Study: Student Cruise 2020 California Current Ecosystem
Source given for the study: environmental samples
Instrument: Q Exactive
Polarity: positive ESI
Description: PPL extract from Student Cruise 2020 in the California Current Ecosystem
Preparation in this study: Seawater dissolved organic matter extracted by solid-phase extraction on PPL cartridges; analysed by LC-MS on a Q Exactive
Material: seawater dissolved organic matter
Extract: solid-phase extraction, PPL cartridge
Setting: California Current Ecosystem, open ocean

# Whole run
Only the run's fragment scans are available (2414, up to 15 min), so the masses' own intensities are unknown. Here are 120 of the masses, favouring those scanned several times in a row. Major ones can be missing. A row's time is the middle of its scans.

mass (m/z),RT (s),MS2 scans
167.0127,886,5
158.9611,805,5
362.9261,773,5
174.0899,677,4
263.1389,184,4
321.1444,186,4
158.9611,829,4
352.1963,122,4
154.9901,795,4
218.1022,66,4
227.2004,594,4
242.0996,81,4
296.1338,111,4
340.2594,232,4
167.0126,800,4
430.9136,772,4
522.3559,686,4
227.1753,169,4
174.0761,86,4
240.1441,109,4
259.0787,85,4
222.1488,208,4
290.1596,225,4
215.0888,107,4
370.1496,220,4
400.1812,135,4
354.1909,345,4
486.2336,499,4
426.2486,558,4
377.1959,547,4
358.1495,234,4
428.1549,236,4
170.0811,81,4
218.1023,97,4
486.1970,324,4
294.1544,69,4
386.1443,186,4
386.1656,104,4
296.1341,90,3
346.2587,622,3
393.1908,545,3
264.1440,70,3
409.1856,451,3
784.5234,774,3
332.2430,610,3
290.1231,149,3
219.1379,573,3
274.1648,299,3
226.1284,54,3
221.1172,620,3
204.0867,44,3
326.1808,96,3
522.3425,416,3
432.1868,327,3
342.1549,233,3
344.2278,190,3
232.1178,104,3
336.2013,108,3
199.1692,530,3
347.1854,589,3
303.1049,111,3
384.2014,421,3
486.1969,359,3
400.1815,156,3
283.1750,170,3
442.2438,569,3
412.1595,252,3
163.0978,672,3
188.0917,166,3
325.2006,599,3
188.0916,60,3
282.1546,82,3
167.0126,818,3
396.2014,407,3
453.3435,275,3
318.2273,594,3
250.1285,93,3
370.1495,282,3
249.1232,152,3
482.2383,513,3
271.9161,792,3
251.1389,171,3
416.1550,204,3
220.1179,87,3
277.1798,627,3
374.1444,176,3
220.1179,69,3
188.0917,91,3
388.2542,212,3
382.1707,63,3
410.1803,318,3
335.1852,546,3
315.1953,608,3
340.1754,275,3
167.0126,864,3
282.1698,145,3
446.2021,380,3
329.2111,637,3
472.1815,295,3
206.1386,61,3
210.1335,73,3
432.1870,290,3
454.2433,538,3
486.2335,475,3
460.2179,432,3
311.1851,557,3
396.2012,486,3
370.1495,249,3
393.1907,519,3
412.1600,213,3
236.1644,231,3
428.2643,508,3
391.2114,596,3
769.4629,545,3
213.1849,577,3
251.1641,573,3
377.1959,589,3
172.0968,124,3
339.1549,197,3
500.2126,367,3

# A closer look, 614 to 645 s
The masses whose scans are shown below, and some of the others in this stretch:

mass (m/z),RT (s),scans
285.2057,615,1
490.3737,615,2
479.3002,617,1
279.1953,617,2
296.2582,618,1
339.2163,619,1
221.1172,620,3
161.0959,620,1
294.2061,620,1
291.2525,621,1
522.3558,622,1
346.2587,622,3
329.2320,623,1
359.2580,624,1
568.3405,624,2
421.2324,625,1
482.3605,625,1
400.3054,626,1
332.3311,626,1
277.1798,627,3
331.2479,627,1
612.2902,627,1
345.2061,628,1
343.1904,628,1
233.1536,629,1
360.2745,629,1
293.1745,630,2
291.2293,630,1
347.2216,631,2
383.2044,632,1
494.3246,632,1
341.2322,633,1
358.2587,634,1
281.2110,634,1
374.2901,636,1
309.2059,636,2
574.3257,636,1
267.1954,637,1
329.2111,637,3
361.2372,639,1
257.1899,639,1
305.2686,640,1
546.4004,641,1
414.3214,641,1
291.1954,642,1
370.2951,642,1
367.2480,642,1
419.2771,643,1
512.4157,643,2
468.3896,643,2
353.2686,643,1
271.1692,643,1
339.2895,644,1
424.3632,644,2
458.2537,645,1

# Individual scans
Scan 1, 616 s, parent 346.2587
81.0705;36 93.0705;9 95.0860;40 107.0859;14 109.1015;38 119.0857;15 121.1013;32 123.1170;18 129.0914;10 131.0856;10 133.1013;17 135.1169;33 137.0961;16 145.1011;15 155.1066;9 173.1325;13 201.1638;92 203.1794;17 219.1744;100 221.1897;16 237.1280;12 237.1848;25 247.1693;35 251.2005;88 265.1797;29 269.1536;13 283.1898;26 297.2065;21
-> Likely formula C18H32O5 ([M+NH4]+, ion C18H36NO5+). (p = 0.99).
Peaks: 297.2065 C17H29O4+; 265.1797 C16H25O3+; 251.2005 C16H27O2+; 247.1693 C16H23O2+; 237.1848 C15H25O2+; 221.1897 C15H25O+; 219.1744 C15H23O+; 203.1794 C15H23+; 201.1638 C15H21+; 173.1325 C13H17+; 155.1066 C9H15O2+; 145.1011 C11H13+; 137.0961 C9H13O+; 135.1169 C10H15+; 133.1013 C10H13+; 131.0856 C10H11+; 129.0914 C7H13O2+; 123.1170 C9H15+; 121.1013 C9H13+; 119.0857 C9H11+; 109.1015 C8H13+; 107.0859 C8H11+; 95.0860 C7H11+; 93.0705 C7H9+; 81.0705 C6H9+

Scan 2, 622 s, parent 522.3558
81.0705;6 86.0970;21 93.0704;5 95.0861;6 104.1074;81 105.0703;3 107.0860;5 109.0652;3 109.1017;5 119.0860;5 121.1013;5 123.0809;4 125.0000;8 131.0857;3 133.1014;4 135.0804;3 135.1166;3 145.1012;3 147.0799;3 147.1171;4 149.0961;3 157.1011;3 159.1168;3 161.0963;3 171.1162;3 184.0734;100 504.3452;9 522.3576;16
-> LPC 18:1, C26H52NO7P, [M+H]+; lysophosphatidylcholine by its class-specific fragments.
Peaks: 522.3576 C26H53NO7P+ (precursor); 504.3452 C26H51NO6P+ loss of H2O; 184.0734 C5H15NO4P+; 133.1014 C10H13+; 125.0000 C2H6O4P+; 121.1013 C9H13+; 119.0860 C9H11+; 109.1017 C8H13+; 107.0860 C8H11+; 104.1074 C5H14NO+; 95.0861 C7H11+; 93.0704 C7H9+; 86.0970 C5H12N+; 81.0705 C6H9+

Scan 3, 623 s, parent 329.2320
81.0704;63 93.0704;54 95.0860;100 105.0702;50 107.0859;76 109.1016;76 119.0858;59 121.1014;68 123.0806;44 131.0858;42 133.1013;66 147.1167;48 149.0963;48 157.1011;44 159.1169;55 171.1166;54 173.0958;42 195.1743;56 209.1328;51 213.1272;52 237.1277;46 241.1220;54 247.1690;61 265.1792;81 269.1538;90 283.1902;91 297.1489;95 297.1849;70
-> Elutes with scan 1, and the two masses fit one molecule, C18H32O5, as [M+NH4]+ there and [M+H]+ here. So this ion is probably C18H33O5+.
Peaks: 283.1902 C16H27O4+ loss of C2H6O; 247.1690 C16H23O2+; 213.1272 C15H17O+; 195.1743 C13H23O+; 173.0958 C12H13O+; 171.1166 C13H15+; 159.1169 C12H15+; 157.1011 C12H13+; 149.0963 C10H13O+; 147.1167 C11H15+; 133.1013 C10H13+; 131.0858 C10H11+; 123.0806 C8H11O+; 121.1014 C9H13+; 119.0858 C9H11+; 109.1016 C8H13+; 107.0859 C8H11+; 105.0702 C8H9+; 95.0860 C7H11+; 93.0704 C7H9+; 81.0704 C6H9+

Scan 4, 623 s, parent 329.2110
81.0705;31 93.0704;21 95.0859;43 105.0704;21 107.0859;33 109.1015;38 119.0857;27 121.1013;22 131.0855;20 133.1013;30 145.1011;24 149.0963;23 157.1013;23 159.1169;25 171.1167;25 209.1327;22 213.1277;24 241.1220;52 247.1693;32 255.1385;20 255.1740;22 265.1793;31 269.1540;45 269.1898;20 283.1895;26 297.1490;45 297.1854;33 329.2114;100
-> The ion is C21H29O3+. (p = 1.00).
Peaks: 329.2114 C21H29O3+ (precursor); 297.1854 C20H25O2+ loss of CH4O; 269.1898 C19H25O+ loss of C2H4O2; 269.1540 C18H21O2+ loss of C3H8O; 255.1385 C17H19O2+ loss of C4H10O; 247.1693 C16H23O2+ loss of C5H6O; 241.1220 C16H17O2+ loss of C5H12O; 213.1277 C15H17O+; 209.1327 C16H17+; 171.1167 C13H15+; 159.1169 C12H15+; 157.1013 C12H13+; 149.0963 C10H13O+; 145.1011 C11H13+; 133.1013 C10H13+; 131.0855 C10H11+; 121.1013 C9H13+; 119.0857 C9H11+; 109.1015 C8H13+; 107.0859 C8H11+; 105.0704 C8H9+; 95.0859 C7H11+; 93.0704 C7H9+; 81.0705 C6H9+

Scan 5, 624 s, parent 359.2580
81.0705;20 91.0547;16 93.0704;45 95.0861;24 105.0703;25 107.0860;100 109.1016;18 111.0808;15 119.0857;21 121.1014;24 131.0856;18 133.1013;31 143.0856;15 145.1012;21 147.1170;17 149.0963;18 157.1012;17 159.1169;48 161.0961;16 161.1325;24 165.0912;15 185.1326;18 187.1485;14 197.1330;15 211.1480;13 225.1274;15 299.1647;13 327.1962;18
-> Likely formula C23H34O3 ([M+H]+, ion C23H35O3+). (p = 0.85).
Peaks: 211.1480 C16H19+; 197.1330 C15H17+; 187.1485 C14H19+; 185.1326 C14H17+; 165.0912 C10H13O2+; 161.1325 C12H17+; 161.0961 C11H13O+; 159.1169 C12H15+; 157.1012 C12H13+; 149.0963 C10H13O+; 147.1170 C11H15+; 145.1012 C11H13+; 143.0856 C11H11+; 133.1013 C10H13+; 131.0856 C10H11+; 121.1014 C9H13+; 119.0857 C9H11+; 111.0808 C7H11O+; 109.1016 C8H13+; 107.0860 C8H11+; 105.0703 C8H9+; 95.0861 C7H11+; 93.0704 C7H9+; 91.0547 C7H7+; 81.0705 C6H9+

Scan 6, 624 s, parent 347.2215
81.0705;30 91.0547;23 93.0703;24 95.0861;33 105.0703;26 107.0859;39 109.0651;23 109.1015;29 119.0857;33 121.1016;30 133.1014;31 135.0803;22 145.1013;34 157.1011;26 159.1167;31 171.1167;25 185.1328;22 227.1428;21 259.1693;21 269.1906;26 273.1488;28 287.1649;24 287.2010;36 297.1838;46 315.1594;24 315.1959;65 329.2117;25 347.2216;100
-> The ion is C21H31O4+. (p = 1.00).
Peaks: 347.2216 C21H31O4+ (precursor); 329.2117 C21H29O3+ loss of H2O; 315.1959 C20H27O3+ loss of CH4O; 287.2010 C19H27O2+ loss of C2H4O2; 287.1649 C18H23O3+ loss of C3H8O; 273.1488 C17H21O3+ loss of C4H10O; 269.1906 C19H25O+ loss of C2H6O3; 259.1693 C17H23O2+ loss of C4H8O2; 227.1428 C16H19O+; 185.1328 C14H17+; 171.1167 C13H15+; 159.1167 C12H15+; 157.1011 C12H13+; 145.1013 C11H13+; 135.0803 C9H11O+; 133.1014 C10H13+; 121.1016 C9H13+; 119.0857 C9H11+; 109.1015 C8H13+; 109.0651 C7H9O+; 107.0859 C8H11+; 105.0703 C8H9+; 95.0861 C7H11+; 93.0703 C7H9+; 91.0547 C7H7+; 81.0705 C6H9+

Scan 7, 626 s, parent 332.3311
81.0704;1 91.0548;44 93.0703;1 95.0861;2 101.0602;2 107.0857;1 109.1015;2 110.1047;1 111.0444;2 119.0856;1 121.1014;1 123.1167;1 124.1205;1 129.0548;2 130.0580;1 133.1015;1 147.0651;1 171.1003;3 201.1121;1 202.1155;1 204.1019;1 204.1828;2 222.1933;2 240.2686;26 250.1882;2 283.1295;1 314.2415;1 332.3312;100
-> Benzyl-dimethyl-tetradecylammonium, CCCCCCCCCCCCCC[N+](C)(C)Cc1ccccc1 or a close isomer (C23H42N, [M]+). (p = 0.92). Class: Benzene and substituted derivatives.
Peaks: 332.3312 C23H42N+ (precursor); 240.2686 C16H34N+ loss of C7H8; 109.1015 C8H13+; 95.0861 C7H11+; 91.0548 C7H7+

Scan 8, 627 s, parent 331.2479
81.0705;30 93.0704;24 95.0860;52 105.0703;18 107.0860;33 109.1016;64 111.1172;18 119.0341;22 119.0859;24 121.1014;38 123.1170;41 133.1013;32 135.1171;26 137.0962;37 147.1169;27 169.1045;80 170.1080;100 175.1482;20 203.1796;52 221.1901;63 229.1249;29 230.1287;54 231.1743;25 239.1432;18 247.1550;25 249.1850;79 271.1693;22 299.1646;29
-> The ion is C18H35O5+. This ion alone may not settle the call. (p = 0.91).
Peaks: 249.1850 C16H25O2+; 247.1550 C12H23O5+ loss of C6H12; 231.1743 C16H23O+; 221.1901 C15H25O+; 203.1796 C15H23+; 175.1482 C13H19+; 147.1169 C11H15+; 137.0962 C9H13O+; 135.1171 C10H15+; 133.1013 C10H13+; 123.1170 C9H15+; 121.1014 C9H13+; 119.0859 C9H11+; 119.0341 C4H7O4+; 111.1172 C8H15+; 109.1016 C8H13+; 107.0860 C8H11+; 105.0703 C8H9+; 95.0860 C7H11+; 93.0704 C7H9+; 81.0705 C6H9+

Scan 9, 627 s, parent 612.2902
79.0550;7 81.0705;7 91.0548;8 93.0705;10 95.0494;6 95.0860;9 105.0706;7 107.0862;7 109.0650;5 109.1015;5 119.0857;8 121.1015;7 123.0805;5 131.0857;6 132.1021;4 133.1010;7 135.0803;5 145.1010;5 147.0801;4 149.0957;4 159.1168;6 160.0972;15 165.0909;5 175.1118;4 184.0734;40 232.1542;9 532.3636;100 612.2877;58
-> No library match. Formula: undetermined. Fragments with one fitting formula: 160.0972 C7H14NO3+, 131.0857 C10H11+, 123.0805 C8H11O+, 121.1015 C9H13+, 119.0857 C9H11+, 107.0862 C8H11+, 105.0706 C8H9+, 95.0860 C7H11+, 95.0494 C6H7O+, 93.0705 C7H9+, 91.0548 C7H7+, 81.0705 C6H9+.

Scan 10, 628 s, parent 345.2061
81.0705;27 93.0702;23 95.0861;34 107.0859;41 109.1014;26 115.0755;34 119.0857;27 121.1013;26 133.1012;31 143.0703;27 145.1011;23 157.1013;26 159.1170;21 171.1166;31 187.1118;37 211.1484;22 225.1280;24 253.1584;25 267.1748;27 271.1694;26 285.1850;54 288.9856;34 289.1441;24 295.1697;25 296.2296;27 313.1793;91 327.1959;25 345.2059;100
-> The ion is C21H29O4+. (p = 1.00).
Peaks: 345.2059 C21H29O4+ (precursor); 327.1959 C21H27O3+ loss of H2O; 295.1697 C20H23O2+; 289.1441 C17H21O4+ loss of C4H8; 285.1850 C19H25O2+ loss of C2H4O2; 271.1694 C18H23O2+ loss of C3H6O2; 267.1748 C19H23O+ loss of C2H6O3; 225.1280 C16H17O+; 211.1484 C16H19+; 187.1118 C13H15O+; 171.1166 C13H15+; 159.1170 C12H15+; 157.1013 C12H13+; 145.1011 C11H13+; 143.0703 C7H11O3+; 133.1012 C10H13+; 121.1013 C9H13+; 119.0857 C9H11+; 115.0755 C6H11O2+; 109.1014 C8H13+; 107.0859 C8H11+; 95.0861 C7H11+; 93.0702 C7H9+; 81.0705 C6H9+

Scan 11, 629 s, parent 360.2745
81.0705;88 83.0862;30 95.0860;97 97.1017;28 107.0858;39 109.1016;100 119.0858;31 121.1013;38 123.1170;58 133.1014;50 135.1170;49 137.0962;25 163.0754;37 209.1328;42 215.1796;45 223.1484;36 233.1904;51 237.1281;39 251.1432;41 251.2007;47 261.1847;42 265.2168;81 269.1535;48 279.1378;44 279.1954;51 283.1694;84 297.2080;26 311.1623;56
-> Tentative composition C19H38NO5+. (p = 0.81).
Peaks: 279.1954 C17H27O3+; 265.2168 C17H29O2+; 261.1847 C17H25O2+; 251.2007 C16H27O2+; 233.1904 C16H25O+; 215.1796 C16H23+; 163.0754 C10H11O2+; 137.0962 C9H13O+; 135.1170 C10H15+; 133.1014 C10H13+; 123.1170 C9H15+; 121.1013 C9H13+; 119.0858 C9H11+; 109.1016 C8H13+; 107.0858 C8H11+; 97.1017 C7H13+; 95.0860 C7H11+; 83.0862 C6H11+; 81.0705 C6H9+

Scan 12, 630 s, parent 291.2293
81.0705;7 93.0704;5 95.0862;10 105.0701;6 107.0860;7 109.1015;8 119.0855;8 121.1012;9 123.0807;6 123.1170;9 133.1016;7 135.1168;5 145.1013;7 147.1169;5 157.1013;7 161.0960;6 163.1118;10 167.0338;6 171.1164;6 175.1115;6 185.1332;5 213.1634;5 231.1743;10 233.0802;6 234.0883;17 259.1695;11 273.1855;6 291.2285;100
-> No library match. Formula: undetermined. Fragments with one fitting formula: 123.1170 C9H15+, 109.1015 C8H13+, 95.0862 C7H11+, 81.0705 C6H9+.

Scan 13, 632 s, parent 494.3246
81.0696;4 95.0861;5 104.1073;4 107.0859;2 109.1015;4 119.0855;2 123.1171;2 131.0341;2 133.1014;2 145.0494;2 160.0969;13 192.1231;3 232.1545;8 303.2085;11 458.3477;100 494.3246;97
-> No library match. Formula: undetermined. Fragments with one fitting formula: 160.0969 C7H14NO3+, 95.0861 C7H11+.

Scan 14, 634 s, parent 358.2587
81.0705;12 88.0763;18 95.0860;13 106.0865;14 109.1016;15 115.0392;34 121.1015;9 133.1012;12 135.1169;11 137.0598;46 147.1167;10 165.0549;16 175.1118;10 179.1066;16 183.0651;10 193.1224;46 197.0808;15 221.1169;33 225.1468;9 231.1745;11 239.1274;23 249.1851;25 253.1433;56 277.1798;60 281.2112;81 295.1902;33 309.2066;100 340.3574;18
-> Likely formula C19H32O5 ([M+NH4]+, ion C19H36NO5+). (p = 0.84).
Peaks: 309.2066 C18H29O4+; 295.1902 C17H27O4+; 281.2112 C17H29O3+ loss of C2H7NO2; 277.1798 C17H25O3+; 249.1851 C16H25O2+; 231.1745 C16H23O+; 193.1224 C12H17O2+; 183.0651 C9H11O4+; 179.1066 C11H15O2+; 175.1118 C12H15O+; 165.0549 C9H9O3+; 147.1167 C11H15+; 137.0598 C8H9O2+; 135.1169 C10H15+; 133.1012 C10H13+; 121.1015 C9H13+; 115.0392 C5H7O3+; 109.1016 C8H13+; 95.0860 C7H11+; 81.0705 C6H9+

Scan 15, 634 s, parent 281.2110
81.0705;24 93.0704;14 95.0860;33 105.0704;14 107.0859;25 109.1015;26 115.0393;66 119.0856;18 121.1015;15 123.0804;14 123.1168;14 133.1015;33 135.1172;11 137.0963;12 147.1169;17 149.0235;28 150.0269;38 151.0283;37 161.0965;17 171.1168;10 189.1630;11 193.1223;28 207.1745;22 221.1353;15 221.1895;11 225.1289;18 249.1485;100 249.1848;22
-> The ion is C17H29O3+. This scan alone may not settle the call. (p = 0.97).
Peaks: 249.1848 C16H25O2+ loss of CH4O; 207.1745 C14H23O+ loss of C3H6O2; 193.1223 C12H17O2+ loss of C5H12O; 147.1169 C11H15+; 137.0963 C9H13O+; 135.1172 C10H15+; 133.1015 C10H13+; 123.1168 C9H15+; 123.0804 C8H11O+; 121.1015 C9H13+; 119.0856 C9H11+; 115.0393 C5H7O3+; 109.1015 C8H13+; 107.0859 C8H11+; 105.0704 C8H9+; 95.0860 C7H11+; 93.0704 C7H9+; 81.0705 C6H9+

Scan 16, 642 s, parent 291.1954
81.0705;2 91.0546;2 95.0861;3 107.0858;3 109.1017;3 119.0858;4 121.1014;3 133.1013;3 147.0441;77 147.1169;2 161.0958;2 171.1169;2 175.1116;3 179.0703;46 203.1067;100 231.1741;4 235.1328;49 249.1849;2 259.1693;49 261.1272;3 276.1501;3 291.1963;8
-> The ion is C18H27O3+. (p = 1.00).
Peaks: 291.1963 C18H27O3+ (precursor); 259.1693 C17H23O2+ loss of CH4O; 235.1328 C14H19O3+ loss of C4H8; 203.1067 C13H15O2+ loss of C5H12O; 179.0703 C10H11O3+; 147.0441 C9H7O2+

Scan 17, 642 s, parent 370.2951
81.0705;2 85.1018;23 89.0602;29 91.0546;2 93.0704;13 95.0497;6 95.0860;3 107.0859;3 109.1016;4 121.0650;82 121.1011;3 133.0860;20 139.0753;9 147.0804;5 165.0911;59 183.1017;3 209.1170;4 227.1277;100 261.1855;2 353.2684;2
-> Likely formula C21H36O4 ([M+NH4]+, ion C21H40NO4+). (p = 0.98). Class: Phenol ethers.
Peaks: 227.1277 C12H19O4+; 165.0911 C10H13O2+; 147.0804 C10H11O+; 139.0753 C8H11O2+; 121.0650 C8H9O+; 95.0497 C6H7O+; 93.0704 C7H9+; 85.1018 C6H13+
Possible structures for C21H36O4 [M+NH4]+ (probability): 29% CCCCCCC(C)(C)c1ccc(OCCOCCOCCO)cc1; 71% none of these

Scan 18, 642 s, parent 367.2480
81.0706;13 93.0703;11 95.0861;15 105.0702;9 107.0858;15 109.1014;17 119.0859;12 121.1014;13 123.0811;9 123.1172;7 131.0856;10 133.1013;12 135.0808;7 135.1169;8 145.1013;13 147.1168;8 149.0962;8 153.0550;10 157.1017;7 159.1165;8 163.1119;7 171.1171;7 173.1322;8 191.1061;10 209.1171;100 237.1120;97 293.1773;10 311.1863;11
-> Likely formula C21H34O5 ([M+H]+, ion C21H35O5+). (p = 0.74).
Peaks: 311.1863 C17H27O5+ loss of C4H8; 237.1120 C13H17O4+; 209.1171 C12H17O3+; 173.1322 C13H17+; 171.1171 C13H15+; 163.1119 C11H15O+; 159.1165 C12H15+; 157.1017 C12H13+; 153.0550 C8H9O3+; 149.0962 C10H13O+; 147.1168 C11H15+; 145.1013 C11H13+; 135.1169 C10H15+; 135.0808 C9H11O+; 133.1013 C10H13+; 131.0856 C10H11+; 123.1172 C9H15+; 123.0811 C8H11O+; 121.1014 C9H13+; 119.0859 C9H11+; 109.1014 C8H13+; 107.0858 C8H11+; 105.0702 C8H9+; 95.0861 C7H11+; 93.0703 C7H9+; 81.0706 C6H9+

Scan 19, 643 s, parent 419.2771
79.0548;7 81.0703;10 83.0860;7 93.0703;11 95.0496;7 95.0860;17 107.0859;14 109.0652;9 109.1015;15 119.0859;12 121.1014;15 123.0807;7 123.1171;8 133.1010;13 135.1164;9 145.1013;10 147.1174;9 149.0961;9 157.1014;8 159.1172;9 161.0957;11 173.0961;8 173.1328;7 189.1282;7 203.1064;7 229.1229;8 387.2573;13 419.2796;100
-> Likely formula C23H40O5 ([M+Na]+, ion C23H40NaO5+). This ion alone may not settle the call. (p = 0.87).
Peaks: 419.2796 C23H40NaO5+ (precursor); 229.1229 C15H17O2+; 203.1064 C13H15O2+; 189.1282 C13H17O+; 173.1328 C13H17+; 173.0961 C12H13O+; 161.0957 C11H13O+; 159.1172 C12H15+; 157.1014 C12H13+; 149.0961 C10H13O+; 147.1174 C11H15+; 145.1013 C11H13+; 135.1164 C10H15+; 133.1010 C10H13+; 123.1171 C9H15+; 123.0807 C8H11O+; 121.1014 C9H13+; 119.0859 C9H11+; 109.1015 C8H13+; 109.0652 C7H9O+; 107.0859 C8H11+; 95.0860 C7H11+; 95.0496 C6H7O+; 93.0703 C7H9+; 83.0860 C6H11+; 81.0703 C6H9+; 79.0548 C6H7+

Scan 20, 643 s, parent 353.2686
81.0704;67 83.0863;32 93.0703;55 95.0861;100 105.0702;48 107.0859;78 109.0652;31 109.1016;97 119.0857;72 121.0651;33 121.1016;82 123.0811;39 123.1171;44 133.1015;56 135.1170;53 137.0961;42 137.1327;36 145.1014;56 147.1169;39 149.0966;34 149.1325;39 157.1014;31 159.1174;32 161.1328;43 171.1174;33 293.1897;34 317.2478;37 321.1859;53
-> Appears at about the same time as scan 17, and together they fit one molecule, C21H36O4, as [M+NH4]+ there and [M+H]+ here. The ion is then C21H37O4+.
Peaks: 317.2478 C21H33O2+ loss of 2 H2O; 171.1174 C13H15+; 161.1328 C12H17+; 159.1174 C12H15+; 157.1014 C12H13+; 149.1325 C11H17+; 149.0966 C10H13O+; 147.1169 C11H15+; 145.1014 C11H13+; 137.1327 C10H17+; 137.0961 C9H13O+; 135.1170 C10H15+; 133.1015 C10H13+; 123.1171 C9H15+; 123.0811 C8H11O+; 121.1016 C9H13+; 121.0651 C8H9O+; 119.0857 C9H11+; 109.1016 C8H13+; 109.0652 C7H9O+; 107.0859 C8H11+; 105.0702 C8H9+; 95.0861 C7H11+; 93.0703 C7H9+; 83.0863 C6H11+; 81.0704 C6H9+

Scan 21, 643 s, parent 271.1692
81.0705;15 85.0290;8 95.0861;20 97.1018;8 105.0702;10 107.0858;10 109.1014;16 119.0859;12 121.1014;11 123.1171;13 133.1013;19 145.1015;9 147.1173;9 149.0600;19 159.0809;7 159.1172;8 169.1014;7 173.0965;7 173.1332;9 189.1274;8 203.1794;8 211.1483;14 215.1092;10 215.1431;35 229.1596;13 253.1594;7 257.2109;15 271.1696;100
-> The ion is C18H23O2+. (p = 1.00).
Peaks: 271.1696 C18H23O2+ (precursor); 253.1594 C18H21O+ loss of H2O; 229.1596 C16H21O+ loss of C2H2O; 215.1431 C15H19O+ loss of C3H4O; 211.1483 C16H19+ loss of C2H4O2; 189.1274 C13H17O+ loss of C5H6O; 173.1332 C13H17+ loss of C5H6O2; 173.0965 C12H13O+ loss of C6H10O; 169.1014 C13H13+; 159.1172 C12H15+; 159.0809 C11H11O+; 149.0600 C9H9O2+; 147.1173 C11H15+; 145.1015 C11H13+; 133.1013 C10H13+; 123.1171 C9H15+; 121.1014 C9H13+; 119.0859 C9H11+; 109.1014 C8H13+; 107.0858 C8H11+; 105.0702 C8H9+; 97.1018 C7H13+; 95.0861 C7H11+; 85.0290 C4H5O2+; 81.0705 C6H9+

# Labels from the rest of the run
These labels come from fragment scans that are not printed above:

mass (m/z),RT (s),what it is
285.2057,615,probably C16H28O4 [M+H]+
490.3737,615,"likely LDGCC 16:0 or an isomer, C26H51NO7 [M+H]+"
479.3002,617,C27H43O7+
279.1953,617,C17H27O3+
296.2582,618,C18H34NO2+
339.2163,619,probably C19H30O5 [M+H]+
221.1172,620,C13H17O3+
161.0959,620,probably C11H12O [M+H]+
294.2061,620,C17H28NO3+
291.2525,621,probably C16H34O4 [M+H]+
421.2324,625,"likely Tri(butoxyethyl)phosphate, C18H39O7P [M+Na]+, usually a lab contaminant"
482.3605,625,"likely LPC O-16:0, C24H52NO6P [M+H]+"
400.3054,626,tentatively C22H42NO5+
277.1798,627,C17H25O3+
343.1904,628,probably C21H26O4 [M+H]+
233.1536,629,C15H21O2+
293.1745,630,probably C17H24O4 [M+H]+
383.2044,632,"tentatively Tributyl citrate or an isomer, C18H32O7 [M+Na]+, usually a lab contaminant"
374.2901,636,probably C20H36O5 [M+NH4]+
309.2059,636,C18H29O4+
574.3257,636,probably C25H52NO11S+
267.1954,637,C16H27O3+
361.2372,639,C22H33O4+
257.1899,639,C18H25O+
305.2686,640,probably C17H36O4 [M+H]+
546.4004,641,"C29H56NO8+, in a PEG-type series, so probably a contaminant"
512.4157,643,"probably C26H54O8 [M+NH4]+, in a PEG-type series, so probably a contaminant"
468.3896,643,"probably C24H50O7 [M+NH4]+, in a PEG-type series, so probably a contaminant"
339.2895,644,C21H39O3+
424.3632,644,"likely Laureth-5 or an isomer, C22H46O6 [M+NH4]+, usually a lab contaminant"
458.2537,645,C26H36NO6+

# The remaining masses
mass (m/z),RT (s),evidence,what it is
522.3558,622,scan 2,"LPC 18:1, C26H52NO7P [M+H]+"
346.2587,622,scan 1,probably C18H32O5 [M+NH4]+
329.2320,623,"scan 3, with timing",probably [M+H]+ of the molecule that gives 346.2587 (C18H32O5)
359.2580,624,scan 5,probably C23H34O3 [M+H]+
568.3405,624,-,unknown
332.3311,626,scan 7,"Benzyl-dimethyl-tetradecylammonium or an isomer, C23H42N [M]+, usually a lab contaminant"
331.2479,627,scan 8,probably C18H35O5+
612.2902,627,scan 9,unknown
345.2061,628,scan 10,C21H29O4+
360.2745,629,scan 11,tentatively C19H38NO5+
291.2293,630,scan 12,unknown
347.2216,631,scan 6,C21H31O4+
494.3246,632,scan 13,unknown
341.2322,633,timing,probably [M+H]+ of the molecule that gives 358.2587 (C19H32O5)
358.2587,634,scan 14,probably C19H32O5 [M+NH4]+
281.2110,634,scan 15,probably C17H29O3+
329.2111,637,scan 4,C21H29O3+
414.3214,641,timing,probably [M+NH4]+ of the molecule that gives 419.2771 (C23H40O5)
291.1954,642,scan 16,C18H27O3+
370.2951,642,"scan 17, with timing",probably [M+NH4]+ of the molecule that gives 353.2686 (C21H36O4)
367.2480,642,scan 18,probably C21H34O5 [M+H]+
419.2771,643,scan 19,probably C23H40O5 [M+Na]+
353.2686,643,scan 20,probably C21H36O4 [M+H]+
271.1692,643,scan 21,C18H23O2+

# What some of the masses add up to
- At 622 s, 2 masses probably come from one molecule, C18H32O5: 346.2587 [M+NH4]+ and 329.2320 [M+H]+.
- At 634 s, 2 masses probably come from one molecule, C19H32O5: 358.2587 [M+NH4]+ and 341.2322 [M+H]+.
- At 643 s, 2 masses probably come from one molecule, C23H40O5: 419.2771 [M+Na]+ and 414.3214 [M+NH4]+.
- At 643 s, 2 masses probably come from one molecule, C21H36O4: 353.2686 [M+H]+ and 370.2951 [M+NH4]+.